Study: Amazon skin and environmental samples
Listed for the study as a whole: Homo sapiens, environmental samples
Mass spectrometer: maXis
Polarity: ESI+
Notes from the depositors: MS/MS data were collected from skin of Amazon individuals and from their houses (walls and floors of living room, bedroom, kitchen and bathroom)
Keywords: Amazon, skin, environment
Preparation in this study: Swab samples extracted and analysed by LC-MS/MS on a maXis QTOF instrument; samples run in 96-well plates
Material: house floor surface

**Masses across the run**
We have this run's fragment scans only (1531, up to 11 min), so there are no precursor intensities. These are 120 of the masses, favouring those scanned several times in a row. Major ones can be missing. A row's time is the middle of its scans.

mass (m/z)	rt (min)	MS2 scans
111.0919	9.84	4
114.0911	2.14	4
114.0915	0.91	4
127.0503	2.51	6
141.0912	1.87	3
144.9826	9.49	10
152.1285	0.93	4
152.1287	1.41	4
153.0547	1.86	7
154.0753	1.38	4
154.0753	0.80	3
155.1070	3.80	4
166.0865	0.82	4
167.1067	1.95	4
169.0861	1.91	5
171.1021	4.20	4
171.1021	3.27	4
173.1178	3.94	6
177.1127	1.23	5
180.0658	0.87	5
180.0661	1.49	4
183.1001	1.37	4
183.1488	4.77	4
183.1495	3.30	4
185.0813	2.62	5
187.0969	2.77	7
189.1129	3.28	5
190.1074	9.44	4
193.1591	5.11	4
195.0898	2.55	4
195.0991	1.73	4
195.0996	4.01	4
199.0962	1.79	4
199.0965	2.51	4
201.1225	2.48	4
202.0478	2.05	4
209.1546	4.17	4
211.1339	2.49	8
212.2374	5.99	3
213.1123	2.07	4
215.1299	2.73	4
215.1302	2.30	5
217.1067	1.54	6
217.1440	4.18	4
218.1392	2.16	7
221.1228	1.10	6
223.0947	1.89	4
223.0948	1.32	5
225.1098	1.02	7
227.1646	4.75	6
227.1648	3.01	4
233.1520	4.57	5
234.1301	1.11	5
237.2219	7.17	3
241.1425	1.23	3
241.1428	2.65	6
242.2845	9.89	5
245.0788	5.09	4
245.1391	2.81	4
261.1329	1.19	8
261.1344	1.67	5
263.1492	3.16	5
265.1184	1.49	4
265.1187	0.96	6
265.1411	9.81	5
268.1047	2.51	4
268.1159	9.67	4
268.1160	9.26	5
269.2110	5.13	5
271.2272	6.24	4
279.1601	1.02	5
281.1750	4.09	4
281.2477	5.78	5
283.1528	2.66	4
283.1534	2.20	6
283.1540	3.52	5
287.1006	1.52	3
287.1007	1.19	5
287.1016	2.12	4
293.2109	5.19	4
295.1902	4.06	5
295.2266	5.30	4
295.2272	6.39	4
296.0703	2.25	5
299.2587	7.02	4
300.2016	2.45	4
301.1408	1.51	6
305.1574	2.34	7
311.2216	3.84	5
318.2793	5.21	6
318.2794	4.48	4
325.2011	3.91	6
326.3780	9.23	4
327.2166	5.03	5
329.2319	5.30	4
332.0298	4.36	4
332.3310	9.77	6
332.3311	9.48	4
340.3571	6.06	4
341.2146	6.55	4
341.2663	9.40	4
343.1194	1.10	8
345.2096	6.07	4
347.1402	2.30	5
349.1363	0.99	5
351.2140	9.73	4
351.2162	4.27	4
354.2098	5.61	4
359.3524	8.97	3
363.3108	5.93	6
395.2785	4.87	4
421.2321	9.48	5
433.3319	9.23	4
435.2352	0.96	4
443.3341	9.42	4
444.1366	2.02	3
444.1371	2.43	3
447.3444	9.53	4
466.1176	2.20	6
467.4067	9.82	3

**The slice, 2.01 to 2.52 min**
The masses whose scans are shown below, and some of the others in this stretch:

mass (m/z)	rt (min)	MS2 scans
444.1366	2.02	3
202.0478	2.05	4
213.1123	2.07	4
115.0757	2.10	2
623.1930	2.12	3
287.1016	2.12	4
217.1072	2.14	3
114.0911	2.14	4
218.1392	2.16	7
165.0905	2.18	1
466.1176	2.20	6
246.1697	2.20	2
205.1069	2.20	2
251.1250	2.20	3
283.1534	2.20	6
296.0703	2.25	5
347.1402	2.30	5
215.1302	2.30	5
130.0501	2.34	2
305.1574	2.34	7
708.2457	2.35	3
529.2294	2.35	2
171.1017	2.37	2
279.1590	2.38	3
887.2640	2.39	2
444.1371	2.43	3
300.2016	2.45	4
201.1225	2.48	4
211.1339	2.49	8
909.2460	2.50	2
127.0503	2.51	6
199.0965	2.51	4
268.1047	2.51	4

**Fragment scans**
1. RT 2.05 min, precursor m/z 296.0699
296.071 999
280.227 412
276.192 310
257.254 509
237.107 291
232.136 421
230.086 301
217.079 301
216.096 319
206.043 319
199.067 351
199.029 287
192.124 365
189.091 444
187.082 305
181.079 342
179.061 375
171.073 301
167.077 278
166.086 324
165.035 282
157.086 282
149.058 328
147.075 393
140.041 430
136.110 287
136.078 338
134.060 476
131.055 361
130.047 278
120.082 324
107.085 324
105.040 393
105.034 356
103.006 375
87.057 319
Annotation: Ion formula probably C12H14N3O4S+. This scan alone may not settle the call.

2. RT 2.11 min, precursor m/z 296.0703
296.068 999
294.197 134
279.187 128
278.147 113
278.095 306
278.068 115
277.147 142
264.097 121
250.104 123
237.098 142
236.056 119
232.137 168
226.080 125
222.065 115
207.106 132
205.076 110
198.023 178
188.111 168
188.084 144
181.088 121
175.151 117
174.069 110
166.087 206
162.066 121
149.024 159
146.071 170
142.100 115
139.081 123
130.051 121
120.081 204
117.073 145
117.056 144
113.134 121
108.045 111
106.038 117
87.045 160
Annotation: Ion formula probably C12H14N3O4S+.

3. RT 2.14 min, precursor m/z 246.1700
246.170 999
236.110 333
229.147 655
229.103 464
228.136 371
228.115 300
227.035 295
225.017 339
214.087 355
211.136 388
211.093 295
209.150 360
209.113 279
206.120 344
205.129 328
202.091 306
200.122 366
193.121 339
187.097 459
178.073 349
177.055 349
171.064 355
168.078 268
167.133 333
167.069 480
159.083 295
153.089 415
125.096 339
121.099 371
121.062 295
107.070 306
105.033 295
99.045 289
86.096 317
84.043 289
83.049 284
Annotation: Ion formula probably C12H24NO4+. Some main peaks are unassigned, so the spectrum may be mixed.

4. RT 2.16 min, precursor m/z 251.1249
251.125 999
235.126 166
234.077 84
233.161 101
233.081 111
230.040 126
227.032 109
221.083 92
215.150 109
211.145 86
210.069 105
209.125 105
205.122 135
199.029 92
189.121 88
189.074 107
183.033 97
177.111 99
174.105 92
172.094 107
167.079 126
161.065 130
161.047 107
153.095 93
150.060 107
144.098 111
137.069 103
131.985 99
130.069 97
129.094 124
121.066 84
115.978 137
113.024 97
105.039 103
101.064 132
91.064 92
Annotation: Ion formula probably C12H20NaO4+. This scan alone may not settle the call. Some main peaks are unassigned, so the spectrum may be mixed.

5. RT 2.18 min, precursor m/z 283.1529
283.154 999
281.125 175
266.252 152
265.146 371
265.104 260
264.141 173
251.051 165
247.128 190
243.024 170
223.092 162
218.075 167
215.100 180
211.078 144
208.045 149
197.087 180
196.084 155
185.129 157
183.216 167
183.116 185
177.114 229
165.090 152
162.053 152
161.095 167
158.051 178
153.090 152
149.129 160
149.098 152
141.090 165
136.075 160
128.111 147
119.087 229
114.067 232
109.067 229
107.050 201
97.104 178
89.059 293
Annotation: Ion formula probably C15H23O5+. This scan alone may not settle the call.

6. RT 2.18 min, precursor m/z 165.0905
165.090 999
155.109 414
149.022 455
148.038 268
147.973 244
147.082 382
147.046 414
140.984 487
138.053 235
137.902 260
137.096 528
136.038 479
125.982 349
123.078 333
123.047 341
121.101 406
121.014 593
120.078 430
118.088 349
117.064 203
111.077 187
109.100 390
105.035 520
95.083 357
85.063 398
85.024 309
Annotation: Ion formula probably C10H13O2+. Some main peaks are unassigned, so the spectrum may be mixed.

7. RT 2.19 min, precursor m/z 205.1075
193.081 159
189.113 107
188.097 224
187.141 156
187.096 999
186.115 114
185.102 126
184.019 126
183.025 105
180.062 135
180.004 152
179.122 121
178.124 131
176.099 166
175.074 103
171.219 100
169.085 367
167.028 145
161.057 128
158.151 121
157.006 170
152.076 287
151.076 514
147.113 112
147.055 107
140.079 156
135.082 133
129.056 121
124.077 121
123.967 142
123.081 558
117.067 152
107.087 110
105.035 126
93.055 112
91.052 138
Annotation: Ion formula C9H17O5+; adduct and structure open. Some main peaks are unassigned, so the spectrum may be mixed.

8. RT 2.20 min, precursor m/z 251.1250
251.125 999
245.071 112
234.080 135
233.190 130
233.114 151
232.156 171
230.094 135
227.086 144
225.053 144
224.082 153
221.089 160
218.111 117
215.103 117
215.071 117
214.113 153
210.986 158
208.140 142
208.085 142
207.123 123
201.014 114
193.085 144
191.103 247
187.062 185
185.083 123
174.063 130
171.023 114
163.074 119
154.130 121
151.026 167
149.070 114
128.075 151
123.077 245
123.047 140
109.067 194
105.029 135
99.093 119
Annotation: Ion formula probably C12H20NaO4+. This scan alone may not settle the call. Some main peaks are unassigned, so the spectrum may be mixed.

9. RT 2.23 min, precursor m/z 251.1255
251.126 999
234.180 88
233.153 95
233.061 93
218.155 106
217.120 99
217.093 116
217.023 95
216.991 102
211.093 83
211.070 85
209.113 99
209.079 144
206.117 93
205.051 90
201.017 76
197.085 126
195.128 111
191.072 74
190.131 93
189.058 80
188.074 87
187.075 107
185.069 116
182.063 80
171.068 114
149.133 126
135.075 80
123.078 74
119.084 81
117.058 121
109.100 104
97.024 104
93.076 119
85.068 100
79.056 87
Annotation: Ion formula probably C12H20NaO4+.

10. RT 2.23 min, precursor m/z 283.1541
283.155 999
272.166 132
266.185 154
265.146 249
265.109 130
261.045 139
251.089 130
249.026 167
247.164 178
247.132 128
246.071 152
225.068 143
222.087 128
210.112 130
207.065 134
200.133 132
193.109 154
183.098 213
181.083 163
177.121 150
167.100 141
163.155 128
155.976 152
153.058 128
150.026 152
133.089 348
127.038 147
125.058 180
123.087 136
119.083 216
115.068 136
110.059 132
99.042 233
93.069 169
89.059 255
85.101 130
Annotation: Ion formula probably C15H23O5+. This scan alone may not settle the call. Some main peaks are unassigned, so the spectrum may be mixed.

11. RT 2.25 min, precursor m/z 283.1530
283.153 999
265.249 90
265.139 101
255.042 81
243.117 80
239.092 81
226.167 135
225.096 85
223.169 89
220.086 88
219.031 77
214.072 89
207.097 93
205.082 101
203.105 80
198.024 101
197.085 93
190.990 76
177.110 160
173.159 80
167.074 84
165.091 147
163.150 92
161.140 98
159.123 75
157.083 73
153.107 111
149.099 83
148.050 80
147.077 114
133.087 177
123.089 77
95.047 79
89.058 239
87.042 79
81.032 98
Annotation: Ion formula probably C15H23O5+. This scan alone may not settle the call.

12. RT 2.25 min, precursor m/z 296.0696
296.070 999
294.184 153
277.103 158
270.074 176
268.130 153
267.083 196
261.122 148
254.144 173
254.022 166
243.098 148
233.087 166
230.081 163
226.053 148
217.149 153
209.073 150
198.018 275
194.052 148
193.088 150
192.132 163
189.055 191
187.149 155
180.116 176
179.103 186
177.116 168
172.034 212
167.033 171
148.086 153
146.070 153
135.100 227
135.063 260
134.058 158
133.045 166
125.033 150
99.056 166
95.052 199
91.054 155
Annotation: Tentatively Acetyl-sulfamethoxazole, CC(=O)Nc1ccc(S(=O)(=O)Nc2cc(C)on2)cc1 (C12H13N3O4S, [M+H]+).

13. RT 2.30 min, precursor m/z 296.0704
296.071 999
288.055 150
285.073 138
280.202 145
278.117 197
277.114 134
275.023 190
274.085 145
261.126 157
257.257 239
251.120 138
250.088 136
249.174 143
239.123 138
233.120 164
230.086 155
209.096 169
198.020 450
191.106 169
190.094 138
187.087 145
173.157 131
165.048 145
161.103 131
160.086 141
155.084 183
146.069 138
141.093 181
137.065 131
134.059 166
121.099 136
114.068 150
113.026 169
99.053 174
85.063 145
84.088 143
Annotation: Ion formula probably C12H14N3O4S+.

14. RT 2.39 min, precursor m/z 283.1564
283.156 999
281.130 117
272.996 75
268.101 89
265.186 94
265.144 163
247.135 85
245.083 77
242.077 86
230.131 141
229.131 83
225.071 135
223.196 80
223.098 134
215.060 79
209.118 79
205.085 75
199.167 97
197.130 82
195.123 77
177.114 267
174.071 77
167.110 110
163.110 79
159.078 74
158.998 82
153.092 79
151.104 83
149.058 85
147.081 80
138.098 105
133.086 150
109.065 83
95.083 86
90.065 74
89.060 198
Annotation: Ion formula probably C15H23O5+. This scan alone may not settle the call.

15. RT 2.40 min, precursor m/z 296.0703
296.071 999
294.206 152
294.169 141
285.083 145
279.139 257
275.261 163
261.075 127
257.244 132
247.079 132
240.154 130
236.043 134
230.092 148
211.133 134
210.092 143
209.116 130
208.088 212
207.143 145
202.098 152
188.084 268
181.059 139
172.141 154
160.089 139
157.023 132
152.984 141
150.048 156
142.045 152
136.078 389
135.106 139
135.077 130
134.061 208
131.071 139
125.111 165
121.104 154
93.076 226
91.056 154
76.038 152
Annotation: Ion formula probably C12H14N3O4S+. This scan alone may not settle the call.

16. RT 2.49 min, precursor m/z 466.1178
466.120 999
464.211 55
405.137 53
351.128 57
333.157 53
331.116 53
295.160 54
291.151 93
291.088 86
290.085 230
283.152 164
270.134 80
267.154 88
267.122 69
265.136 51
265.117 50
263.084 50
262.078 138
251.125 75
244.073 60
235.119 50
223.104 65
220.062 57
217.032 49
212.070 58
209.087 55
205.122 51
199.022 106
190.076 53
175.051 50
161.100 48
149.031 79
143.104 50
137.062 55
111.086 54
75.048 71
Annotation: Ion C16H21N5NaO10+, likely [M+Na]+ of C16H21N5O10; structure open. This ion alone may not settle the call. Estimated probability 0.89.
Annotated peaks: 466.120 = precursor | 331.116 = C13H19N2O8+ | 212.070 = C13H10NO2+ | 209.087 = C5H13N4O5+ | 205.122 = C13H17O2+

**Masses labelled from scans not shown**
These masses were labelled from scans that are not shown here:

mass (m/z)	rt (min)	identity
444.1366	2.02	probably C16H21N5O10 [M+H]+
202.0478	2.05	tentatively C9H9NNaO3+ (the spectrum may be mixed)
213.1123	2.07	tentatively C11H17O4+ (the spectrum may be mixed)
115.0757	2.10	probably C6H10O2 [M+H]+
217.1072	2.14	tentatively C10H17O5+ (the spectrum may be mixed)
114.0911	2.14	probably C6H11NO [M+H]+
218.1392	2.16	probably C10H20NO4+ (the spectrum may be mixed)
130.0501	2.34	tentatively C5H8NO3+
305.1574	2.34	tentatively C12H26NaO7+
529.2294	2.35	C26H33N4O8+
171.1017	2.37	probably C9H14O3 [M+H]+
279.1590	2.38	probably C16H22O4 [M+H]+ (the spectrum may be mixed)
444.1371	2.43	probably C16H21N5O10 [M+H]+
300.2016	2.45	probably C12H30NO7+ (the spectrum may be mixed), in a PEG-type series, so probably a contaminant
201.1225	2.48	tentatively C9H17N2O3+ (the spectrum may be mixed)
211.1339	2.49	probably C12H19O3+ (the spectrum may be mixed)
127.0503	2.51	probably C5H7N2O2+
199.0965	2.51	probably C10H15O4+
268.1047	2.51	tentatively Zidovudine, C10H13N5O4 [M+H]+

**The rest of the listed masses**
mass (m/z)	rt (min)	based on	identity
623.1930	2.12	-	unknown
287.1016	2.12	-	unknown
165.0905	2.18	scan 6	tentatively C10H13O2+ (the spectrum may be mixed)
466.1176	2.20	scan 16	probably C16H21N5O10 [M+Na]+
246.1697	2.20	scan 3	tentatively C12H24NO4+ (the spectrum may be mixed)
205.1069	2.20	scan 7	probably C9H17O5+ (the spectrum may be mixed)
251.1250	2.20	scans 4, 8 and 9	tentatively C12H20NaO4+ (the spectrum may be mixed)
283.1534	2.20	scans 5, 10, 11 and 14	tentatively C15H23O5+
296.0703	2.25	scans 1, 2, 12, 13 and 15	tentatively Acetyl-sulfamethoxazole, C12H13N3O4S [M+H]+
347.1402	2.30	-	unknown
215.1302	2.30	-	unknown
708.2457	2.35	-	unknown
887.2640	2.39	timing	probably [2M+H]+ of the molecule that gives 444.1371 (C16H21N5O10)
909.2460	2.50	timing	probably [2M+Na]+ of the molecule that gives 444.1371 (C16H21N5O10)

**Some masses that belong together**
- At 2.43 min, 3 masses probably come from one molecule, C16H21N5O10: 444.1371 [M+H]+, 887.2640 [2M+H]+ and 909.2460 [2M+Na]+.